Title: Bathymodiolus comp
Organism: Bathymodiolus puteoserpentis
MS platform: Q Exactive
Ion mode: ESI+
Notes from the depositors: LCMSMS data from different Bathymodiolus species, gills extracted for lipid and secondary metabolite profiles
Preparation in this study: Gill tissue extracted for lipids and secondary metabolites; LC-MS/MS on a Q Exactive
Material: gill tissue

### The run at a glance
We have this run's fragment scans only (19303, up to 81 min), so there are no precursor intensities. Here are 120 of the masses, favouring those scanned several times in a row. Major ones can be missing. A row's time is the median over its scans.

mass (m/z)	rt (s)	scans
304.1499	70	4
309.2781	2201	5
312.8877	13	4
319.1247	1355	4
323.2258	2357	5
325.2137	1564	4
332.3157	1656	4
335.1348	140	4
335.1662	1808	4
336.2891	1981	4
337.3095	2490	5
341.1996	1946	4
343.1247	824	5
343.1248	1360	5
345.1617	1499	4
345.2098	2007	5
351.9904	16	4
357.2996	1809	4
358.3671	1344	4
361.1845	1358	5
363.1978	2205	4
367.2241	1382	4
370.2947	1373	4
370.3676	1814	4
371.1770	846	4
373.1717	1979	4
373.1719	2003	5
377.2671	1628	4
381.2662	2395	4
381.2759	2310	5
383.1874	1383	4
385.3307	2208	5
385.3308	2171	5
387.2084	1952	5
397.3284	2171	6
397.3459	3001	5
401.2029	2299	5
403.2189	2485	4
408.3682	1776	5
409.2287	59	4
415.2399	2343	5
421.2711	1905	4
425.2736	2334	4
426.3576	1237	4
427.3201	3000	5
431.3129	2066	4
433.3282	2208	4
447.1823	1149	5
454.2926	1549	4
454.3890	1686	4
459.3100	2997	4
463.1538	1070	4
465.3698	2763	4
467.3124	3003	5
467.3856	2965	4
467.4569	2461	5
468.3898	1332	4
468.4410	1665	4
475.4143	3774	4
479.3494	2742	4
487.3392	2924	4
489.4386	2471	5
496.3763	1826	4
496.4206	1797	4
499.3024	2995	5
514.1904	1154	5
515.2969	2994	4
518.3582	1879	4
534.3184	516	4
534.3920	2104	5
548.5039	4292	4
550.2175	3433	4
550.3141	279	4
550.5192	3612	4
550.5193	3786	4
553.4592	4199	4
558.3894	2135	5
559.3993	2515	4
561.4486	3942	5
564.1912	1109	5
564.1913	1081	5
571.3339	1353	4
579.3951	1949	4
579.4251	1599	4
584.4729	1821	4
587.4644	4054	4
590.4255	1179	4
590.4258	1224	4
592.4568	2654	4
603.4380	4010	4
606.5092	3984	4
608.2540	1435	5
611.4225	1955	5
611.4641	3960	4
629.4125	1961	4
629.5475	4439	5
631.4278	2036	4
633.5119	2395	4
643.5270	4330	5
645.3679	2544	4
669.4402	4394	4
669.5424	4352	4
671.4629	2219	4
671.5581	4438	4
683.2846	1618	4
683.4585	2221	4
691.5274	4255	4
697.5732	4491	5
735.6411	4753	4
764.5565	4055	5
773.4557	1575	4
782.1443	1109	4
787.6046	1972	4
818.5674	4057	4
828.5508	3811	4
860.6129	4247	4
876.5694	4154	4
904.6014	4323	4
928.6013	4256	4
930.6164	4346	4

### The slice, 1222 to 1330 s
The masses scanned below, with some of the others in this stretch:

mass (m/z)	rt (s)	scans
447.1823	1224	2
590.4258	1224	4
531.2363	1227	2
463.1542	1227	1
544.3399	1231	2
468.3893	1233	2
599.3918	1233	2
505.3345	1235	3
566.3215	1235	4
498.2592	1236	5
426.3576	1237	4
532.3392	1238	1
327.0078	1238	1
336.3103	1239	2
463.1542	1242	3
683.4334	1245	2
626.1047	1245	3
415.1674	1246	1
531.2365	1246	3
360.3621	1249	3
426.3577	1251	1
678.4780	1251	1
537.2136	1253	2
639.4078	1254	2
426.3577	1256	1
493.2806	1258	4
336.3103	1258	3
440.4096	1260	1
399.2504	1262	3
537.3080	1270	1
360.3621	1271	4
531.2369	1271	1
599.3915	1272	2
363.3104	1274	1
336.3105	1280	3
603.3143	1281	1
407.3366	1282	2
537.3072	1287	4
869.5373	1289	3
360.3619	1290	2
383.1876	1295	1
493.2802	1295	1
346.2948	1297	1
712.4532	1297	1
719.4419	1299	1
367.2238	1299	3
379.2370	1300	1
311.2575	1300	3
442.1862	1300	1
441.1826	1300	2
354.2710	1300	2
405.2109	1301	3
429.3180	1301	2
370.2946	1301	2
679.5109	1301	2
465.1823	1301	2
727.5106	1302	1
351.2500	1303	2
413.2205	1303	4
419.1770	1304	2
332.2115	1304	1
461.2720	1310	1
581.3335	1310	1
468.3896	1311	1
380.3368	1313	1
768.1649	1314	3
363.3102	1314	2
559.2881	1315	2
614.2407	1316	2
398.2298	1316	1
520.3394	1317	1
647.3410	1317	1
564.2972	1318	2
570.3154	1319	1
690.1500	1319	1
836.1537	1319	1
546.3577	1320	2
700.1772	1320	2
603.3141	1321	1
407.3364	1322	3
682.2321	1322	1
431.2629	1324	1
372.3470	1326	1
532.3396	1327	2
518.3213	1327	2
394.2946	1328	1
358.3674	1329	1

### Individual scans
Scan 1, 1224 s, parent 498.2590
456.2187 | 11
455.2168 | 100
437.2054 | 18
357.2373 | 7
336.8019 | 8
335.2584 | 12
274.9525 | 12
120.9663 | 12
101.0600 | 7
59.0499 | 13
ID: Lipid LPE 18:3 (C23H42NO7P, [M+Na]+); chains and positions are not fixed.
Fragment ions:
- 455.2168 C21H37NaO7P+ loss of C2H5N
- 335.2584 C21H35O3+ loss of C2H7NNaO4P
- 101.0600 C5H9O2+
- 59.0499 C3H7O+

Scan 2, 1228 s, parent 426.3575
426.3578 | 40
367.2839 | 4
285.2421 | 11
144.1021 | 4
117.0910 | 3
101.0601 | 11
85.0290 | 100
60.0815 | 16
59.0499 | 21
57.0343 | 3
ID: Level 3: CAR 18:1 | C25H47NO4 | [M+H]+.
Fragment ions:
- 426.3578 C25H48NO4+ (precursor)
- 144.1021 C7H14NO2+
- 101.0601 C5H9O2+
- 85.0290 C4H5O2+
- 60.0815 C3H10N+
- 59.0499 C3H7O+

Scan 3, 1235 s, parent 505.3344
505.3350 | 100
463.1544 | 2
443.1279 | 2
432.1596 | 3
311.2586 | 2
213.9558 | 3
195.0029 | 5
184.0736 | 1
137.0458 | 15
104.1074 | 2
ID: The ion is C24H50NaO9+. Another ion of the same compound would help confirm this.

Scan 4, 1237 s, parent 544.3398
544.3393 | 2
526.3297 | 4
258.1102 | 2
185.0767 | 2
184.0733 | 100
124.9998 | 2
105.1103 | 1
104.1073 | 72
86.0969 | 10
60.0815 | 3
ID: [M+H]+ of LPC 20:4, C28H50NO7P (rule-based lipid annotation).
Fragment ions:
- 544.3393 C28H51NO7P+ (precursor)
- 526.3297 C28H49NO6P+ loss of H2O
- 184.0733 C5H15NO4P+
- 104.1073 C5H14NO+
- 86.0969 C5H12N+

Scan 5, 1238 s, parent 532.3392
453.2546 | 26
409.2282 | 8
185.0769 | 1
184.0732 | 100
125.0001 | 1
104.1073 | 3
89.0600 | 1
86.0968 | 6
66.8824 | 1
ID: Fragments are those of a lysophosphatidylcholine. Mass fits LPC 19:3, C27H50NO7P, as [M+H]+.
Fragment ions:
- 184.0732 C5H15NO4P+
- 86.0968 C5H12N+

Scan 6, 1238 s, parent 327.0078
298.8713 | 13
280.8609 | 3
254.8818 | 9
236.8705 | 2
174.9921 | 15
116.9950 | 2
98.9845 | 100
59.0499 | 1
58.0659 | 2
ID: Best ion formula, uncertain: C9H19Cl3O4P+. Class: Organic phosphoric acids and derivatives.
Possible structures for C9H18Cl3O4P [M+H]+ (probability):
- Tris(1-chloro-2-propyl)phosphate, CC(CCl)OP(=O)(OC(C)CCl)OC(C)CCl 22%
- something else 78%

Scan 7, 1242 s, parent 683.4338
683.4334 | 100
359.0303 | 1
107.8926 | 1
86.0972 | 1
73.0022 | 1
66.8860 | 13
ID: The ion is C35H64NaO11+. Another ion of the same compound would help confirm this.

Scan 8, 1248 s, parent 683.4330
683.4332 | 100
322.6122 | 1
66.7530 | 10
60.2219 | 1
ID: The ion is C35H64NaO11+. Another ion of the same compound would help confirm this.

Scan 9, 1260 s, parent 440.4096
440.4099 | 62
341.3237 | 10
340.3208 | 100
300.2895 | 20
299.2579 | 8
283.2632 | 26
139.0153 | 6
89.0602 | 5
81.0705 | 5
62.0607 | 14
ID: Likely formula C27H53NO3 ([M+H]+, ion C27H54NO3+).
Possible structures for C27H53NO3 [M+H]+ (probability):
- CCCCCCCCCCCCCCCC(=O)OCCN1C(C)(C)CC(O)CC1(C)C (in silico) 20%
- something else 80%
Fragment ions:
- 440.4099 C27H54NO3+ (precursor)
- 340.3208 C21H42NO2+ loss of C6H12O
- 300.2895 C18H38NO2+ loss of C9H16O
- 299.2579 C18H35O3+ loss of C9H19N
- 283.2632 C18H35O2+ loss of C9H19NO
- 81.0705 C6H9+
- 62.0607 C2H8NO+

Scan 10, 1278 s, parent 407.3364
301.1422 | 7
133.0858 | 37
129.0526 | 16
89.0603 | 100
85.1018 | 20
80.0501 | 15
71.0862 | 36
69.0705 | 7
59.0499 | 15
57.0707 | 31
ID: Likely formula C22H46O6 ([M+H]+, ion C22H47O6+). Class: Organooxygen compounds.
Fragment ions:
- 85.1018 C6H13+
- 71.0862 C5H11+
- 69.0705 C5H9+
- 59.0499 C3H7O+
- 57.0707 C4H9+

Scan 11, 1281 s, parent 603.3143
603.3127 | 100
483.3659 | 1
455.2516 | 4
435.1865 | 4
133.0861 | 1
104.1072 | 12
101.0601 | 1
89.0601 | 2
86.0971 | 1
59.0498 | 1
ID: Fragments with one fitting formula: 133.0861 C6H13O3+, 104.1072 C5H14NO+, 101.0601 C5H9O2+, 89.0601 C4H9O2+, 86.0971 C5H12N+, 59.0498 C3H7O+.

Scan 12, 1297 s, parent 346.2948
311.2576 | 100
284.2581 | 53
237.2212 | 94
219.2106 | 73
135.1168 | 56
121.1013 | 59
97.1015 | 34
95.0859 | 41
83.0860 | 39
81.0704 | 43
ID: The ion is C19H40NO4+. Class: Glycerolipids.
Fragment ions:
- 237.2212 C16H29O+
- 219.2106 C16H27+
- 135.1168 C10H15+
- 121.1013 C9H13+
- 97.1015 C7H13+
- 95.0859 C7H11+
- 83.0860 C6H11+
- 81.0704 C6H9+

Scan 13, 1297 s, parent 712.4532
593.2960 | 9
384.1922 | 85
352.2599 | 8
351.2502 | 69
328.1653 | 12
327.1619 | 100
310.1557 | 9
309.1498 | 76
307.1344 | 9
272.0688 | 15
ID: Candidate ion formulas, none certain: C40H62N3O8+ 0.11.

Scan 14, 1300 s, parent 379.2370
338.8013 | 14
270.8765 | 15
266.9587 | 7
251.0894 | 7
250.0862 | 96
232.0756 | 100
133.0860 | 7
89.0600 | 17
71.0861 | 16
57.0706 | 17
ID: [M+NH4]+ of C24H27NO2; best candidate, uncertain: Octocrylene, CCCCC(CC)COC(=O)C(C#N)=C(c1ccccc1)c1ccccc1. Class: Benzene and substituted derivatives.
Possible structures for C24H27NO2 [M+NH4]+ (probability):
- Octocrylene, CCCCC(CC)COC(=O)C(C#N)=C(c1ccccc1)c1ccccc1 69%
- octan-2-yl 2-cyano-3,3-diphenylprop-2-enoate, CCCCCCC(C)OC(=O)C(C#N)=C(c1ccccc1)c1ccccc1 11%
- something else 20%
Fragment ions:
- 250.0862 C16H12NO2+ loss of C8H19N
- 71.0861 C5H11+
- 57.0706 C4H9+

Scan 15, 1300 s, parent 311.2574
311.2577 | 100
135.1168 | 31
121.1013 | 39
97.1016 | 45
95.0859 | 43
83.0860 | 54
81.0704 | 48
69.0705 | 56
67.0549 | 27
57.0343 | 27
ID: The ion is C19H35O3+. Class: Glycerolipids. May be an in-source fragment.
Fragment ions:
- 311.2577 C19H35O3+ (precursor)
- 135.1168 C10H15+ loss of C9H20O3
- 121.1013 C9H13+ loss of C10H22O3
- 97.1016 C7H13+
- 95.0859 C7H11+
- 83.0860 C6H11+
- 81.0704 C6H9+
- 69.0705 C5H9+
- 67.0549 C5H7+
- 57.0343 C3H5O+

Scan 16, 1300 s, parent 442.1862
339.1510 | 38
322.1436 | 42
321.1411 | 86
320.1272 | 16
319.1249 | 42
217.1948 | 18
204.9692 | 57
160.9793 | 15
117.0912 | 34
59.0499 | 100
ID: Fragments with one fitting formula: 117.0912 C6H13O2+.

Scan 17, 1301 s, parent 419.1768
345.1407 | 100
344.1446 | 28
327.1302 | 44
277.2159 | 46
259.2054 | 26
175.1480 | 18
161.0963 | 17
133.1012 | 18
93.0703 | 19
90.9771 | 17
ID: Fragments with one fitting formula: 133.1012 C10H13+, 93.0703 C7H9+.

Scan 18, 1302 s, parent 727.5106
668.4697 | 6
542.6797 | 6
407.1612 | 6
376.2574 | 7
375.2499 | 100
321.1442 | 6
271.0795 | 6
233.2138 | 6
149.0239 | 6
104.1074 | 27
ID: The ion is C42H72NaO8+. Another ion of the same compound would help confirm this.

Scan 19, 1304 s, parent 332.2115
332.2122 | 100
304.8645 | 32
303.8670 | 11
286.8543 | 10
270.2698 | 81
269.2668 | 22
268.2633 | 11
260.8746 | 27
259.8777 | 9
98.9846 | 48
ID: No annotation.

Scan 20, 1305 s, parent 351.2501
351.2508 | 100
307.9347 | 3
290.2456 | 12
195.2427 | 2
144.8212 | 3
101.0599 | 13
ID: Best ion formula, uncertain: C19H36NaO4+.
Possible structures for C19H36O4 [M+Na]+ (probability):
- 2-octanoyloxypropyl octanoate, CCCCCCCC(=O)OCC(C)OC(=O)CCCCCCC 41%
- something else 59%
Fragment ions:
- 351.2508 C19H36NaO4+ (precursor)
- 101.0599 C5H9O2+

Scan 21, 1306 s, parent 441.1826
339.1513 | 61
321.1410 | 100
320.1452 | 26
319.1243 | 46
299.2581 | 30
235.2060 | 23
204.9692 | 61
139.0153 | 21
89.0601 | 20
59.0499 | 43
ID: Fragments with one fitting formula: 89.0601 C4H9O2+.

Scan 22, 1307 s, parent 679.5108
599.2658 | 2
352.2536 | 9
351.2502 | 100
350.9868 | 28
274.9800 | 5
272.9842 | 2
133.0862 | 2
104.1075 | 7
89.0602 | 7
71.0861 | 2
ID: Best ion formula, uncertain: C38H72NaO8+.

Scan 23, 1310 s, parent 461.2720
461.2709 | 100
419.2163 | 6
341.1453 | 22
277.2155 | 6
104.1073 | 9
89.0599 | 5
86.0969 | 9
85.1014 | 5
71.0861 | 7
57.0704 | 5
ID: Fragments with one fitting formula: 104.1073 C5H14NO+, 89.0599 C4H9O2+, 86.0969 C5H12N+, 85.1014 C6H13+, 71.0861 C5H11+, 57.0704 C4H9+.

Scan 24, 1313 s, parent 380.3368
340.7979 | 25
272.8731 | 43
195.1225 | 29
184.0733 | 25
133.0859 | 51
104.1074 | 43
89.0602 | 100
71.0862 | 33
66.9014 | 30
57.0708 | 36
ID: Best ion formula, uncertain: C20H46NO5+.
Fragment ions:
- 195.1225 C8H19O5+ loss of C12H27N
- 71.0862 C5H11+
- 57.0708 C4H9+

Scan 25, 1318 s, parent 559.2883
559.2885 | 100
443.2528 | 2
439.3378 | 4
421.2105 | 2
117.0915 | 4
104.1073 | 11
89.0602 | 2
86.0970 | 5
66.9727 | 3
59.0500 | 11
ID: Fragments with one fitting formula: 117.0915 C6H13O2+, 104.1073 C5H14NO+, 89.0602 C4H9O2+, 86.0970 C5H12N+.

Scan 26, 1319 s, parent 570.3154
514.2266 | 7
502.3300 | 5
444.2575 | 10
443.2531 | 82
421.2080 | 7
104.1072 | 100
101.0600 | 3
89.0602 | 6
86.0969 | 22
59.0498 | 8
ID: Fragments with one fitting formula: 104.1072 C5H14NO+, 89.0602 C4H9O2+, 86.0969 C5H12N+, 59.0498 C3H7O+. Candidate ion formulas, none certain: C27H50NNaO8P+ 0.40.

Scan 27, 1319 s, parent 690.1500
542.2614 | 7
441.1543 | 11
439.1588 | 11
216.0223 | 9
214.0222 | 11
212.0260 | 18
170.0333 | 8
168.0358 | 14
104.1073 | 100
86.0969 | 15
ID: Fragments with one fitting formula: 104.1073 C5H14NO+, 86.0969 C5H12N+.

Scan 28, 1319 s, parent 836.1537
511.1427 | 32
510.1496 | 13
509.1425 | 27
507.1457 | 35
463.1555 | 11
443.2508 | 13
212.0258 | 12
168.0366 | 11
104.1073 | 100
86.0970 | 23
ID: Fragments with one fitting formula: 104.1073 C5H14NO+, 86.0970 C5H12N+.

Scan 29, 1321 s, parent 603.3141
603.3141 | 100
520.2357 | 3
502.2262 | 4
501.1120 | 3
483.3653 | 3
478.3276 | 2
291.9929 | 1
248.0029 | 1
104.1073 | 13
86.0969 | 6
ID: Fragments with one fitting formula: 104.1073 C5H14NO+, 86.0969 C5H12N+.

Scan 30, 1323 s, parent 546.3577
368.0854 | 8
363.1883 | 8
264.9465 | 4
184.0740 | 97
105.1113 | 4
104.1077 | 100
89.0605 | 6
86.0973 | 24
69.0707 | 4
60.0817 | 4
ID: Likely formula C28H52NO7P ([M+H]+, ion C28H53NO7P+). Class: Glycerophospholipids.
Fragment ions:
- 184.0740 C5H15NO4P+
- 104.1077 C5H14NO+
- 86.0973 C5H12N+

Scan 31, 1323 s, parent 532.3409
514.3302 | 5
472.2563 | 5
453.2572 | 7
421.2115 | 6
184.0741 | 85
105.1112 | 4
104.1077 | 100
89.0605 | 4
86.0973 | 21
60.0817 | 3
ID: Likely the lipid LPC 19:3 (C27H50NO7P, [M+H]+).
Fragment ions:
- 514.3302 C27H49NO6P+ loss of H2O
- 184.0741 C5H15NO4P+
- 104.1077 C5H14NO+
- 86.0973 C5H12N+

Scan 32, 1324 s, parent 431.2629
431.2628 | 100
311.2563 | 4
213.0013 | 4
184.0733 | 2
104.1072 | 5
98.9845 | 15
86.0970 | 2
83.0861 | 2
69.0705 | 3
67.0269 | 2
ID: Fragments with one fitting formula: 104.1072 C5H14NO+, 86.0970 C5H12N+, 83.0861 C6H11+, 69.0705 C5H9+.

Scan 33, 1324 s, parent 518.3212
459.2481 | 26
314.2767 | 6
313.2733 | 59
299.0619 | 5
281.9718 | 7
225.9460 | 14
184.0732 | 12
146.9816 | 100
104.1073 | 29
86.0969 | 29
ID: A weak lead: LPC 16:0, C24H50NO7P, [M+Na]+.
Fragment ions:
- 459.2481 C21H41NaO7P+ loss of C3H9N
- 146.9816 C2H5NaO4P+
- 104.1073 C5H14NO+
- 86.0969 C5H12N+

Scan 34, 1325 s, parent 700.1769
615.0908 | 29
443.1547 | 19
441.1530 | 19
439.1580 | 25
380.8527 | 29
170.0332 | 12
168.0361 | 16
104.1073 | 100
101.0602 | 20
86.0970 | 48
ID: Fragments with one fitting formula: 104.1073 C5H14NO+, 101.0602 C5H9O2+, 86.0970 C5H12N+.

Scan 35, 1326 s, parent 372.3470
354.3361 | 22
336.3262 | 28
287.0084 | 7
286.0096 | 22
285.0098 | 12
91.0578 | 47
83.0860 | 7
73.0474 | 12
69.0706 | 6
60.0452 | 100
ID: Likely formula C22H45NO3 ([M+H]+, ion C22H46NO3+).
Fragment ions:
- 336.3262 C22H42NO+ loss of 2 H2O
- 83.0860 C6H11+
- 69.0706 C5H9+
- 60.0452 C2H6NO+

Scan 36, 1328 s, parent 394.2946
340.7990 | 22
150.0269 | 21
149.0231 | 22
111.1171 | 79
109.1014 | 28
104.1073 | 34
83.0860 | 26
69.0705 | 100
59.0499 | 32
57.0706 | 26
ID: The ion is C23H40NO4+.
Fragment ions:
- 149.0231 C8H5O3+
- 111.1171 C8H15+
- 109.1014 C8H13+
- 83.0860 C6H11+
- 69.0705 C5H9+
- 59.0499 C3H7O+
- 57.0706 C4H9+

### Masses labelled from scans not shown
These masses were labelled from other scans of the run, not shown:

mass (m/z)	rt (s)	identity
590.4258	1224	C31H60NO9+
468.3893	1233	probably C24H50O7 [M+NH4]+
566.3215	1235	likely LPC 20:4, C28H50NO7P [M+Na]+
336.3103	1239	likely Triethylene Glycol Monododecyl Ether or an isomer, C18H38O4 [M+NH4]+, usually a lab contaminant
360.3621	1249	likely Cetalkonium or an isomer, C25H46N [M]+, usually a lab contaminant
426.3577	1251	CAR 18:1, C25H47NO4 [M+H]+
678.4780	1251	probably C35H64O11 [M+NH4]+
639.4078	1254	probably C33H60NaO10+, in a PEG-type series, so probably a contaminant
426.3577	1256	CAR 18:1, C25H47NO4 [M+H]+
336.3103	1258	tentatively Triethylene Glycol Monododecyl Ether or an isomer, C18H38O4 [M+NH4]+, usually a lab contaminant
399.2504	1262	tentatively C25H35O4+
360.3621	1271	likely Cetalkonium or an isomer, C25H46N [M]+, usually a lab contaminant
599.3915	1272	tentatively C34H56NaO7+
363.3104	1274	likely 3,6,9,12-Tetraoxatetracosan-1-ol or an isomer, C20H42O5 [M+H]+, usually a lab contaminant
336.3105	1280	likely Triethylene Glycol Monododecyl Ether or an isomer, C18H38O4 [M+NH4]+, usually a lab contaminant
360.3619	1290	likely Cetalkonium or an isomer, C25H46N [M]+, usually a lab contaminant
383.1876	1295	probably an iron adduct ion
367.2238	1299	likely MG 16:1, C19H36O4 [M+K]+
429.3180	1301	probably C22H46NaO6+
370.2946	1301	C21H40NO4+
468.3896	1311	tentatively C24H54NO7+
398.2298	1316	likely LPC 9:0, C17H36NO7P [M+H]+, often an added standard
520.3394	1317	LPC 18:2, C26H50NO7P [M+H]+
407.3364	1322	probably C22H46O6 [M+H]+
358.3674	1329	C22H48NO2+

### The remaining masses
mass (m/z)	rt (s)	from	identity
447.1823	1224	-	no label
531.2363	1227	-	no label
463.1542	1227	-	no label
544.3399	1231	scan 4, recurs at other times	LPC 20:4, C28H50NO7P [M+H]+ (perhaps background, or a peak's tail)
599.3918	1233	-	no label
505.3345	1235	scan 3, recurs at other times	probably C24H50NaO9+ (perhaps background, or a peak's tail)
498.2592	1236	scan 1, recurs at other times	LPE 18:3, C23H42NO7P [M+Na]+ (perhaps background, or a peak's tail)
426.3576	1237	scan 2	CAR 18:1, C25H47NO4 [M+H]+
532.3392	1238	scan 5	LPC 19:3, C27H50NO7P [M+H]+
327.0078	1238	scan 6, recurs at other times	tentatively C9H19Cl3O4P+ (perhaps background, or a peak's tail)
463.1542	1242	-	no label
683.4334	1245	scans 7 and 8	probably C35H64NaO11+, in a PEG-type series, so probably a contaminant
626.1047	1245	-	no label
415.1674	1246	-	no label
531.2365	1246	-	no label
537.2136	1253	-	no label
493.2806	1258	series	probably an ethoxylated polymer, one of a series with steps of C2H4O
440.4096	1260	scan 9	probably C27H53NO3 [M+H]+
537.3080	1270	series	probably an ethoxylated polymer, one of a series with steps of C2H4O
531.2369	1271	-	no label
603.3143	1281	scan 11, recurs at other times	no label (perhaps background, or a peak's tail)
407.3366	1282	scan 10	probably C22H46O6 [M+H]+
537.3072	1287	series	probably an ethoxylated polymer, one of a series with steps of C2H4O
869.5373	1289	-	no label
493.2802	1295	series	probably an ethoxylated polymer, one of a series with steps of C2H4O
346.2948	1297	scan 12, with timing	probably [M+NH4]+ of the molecule that gives 367.2238 (likely MG 16:1)
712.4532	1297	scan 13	no label
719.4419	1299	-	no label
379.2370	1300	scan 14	tentatively Octocrylene, C24H27NO2 [M+NH4]+, usually a lab contaminant
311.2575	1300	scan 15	C19H35O3+
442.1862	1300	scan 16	no label
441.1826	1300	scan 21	no label
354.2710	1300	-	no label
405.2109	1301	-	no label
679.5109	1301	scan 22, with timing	probably [2M+Na]+ of the molecule that gives 367.2238 (likely MG 16:1)
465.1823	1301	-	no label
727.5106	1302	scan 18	probably C42H72NaO8+
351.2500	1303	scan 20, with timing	probably [M+Na]+ of the molecule that gives 367.2238 (likely MG 16:1)
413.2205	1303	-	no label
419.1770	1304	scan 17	no label
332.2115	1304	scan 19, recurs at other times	no label (perhaps background, or a peak's tail)
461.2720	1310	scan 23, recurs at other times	no label (perhaps background, or a peak's tail)
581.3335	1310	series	probably an ethoxylated polymer, one of a series with steps of C2H4O
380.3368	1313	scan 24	tentatively C20H46NO5+
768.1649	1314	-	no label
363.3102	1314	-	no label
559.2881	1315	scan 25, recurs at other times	no label (perhaps background, or a peak's tail)
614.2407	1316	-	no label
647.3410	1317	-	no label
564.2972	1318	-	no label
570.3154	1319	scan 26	no label
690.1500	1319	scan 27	no label
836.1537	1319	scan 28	no label
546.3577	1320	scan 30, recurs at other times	probably C28H52NO7P [M+H]+ (perhaps background, or a peak's tail)
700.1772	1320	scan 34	no label
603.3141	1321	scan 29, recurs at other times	no label (perhaps background, or a peak's tail)
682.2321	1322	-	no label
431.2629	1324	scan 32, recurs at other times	no label (perhaps background, or a peak's tail)
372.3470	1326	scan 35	probably C22H45NO3 [M+H]+
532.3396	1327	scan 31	likely LPC 19:3, C27H50NO7P [M+H]+
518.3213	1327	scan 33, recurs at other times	tentatively LPC 16:0, C24H50NO7P [M+Na]+ (perhaps background, or a peak's tail)
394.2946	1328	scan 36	C23H40NO4+

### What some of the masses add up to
- At 1299 s, 4 masses probably come from one molecule, likely MG 16:1 (C19H36O4): 367.2238 [M+K]+, 351.2500 [M+Na]+, 346.2948 [M+NH4]+ and 679.5109 [2M+Na]+.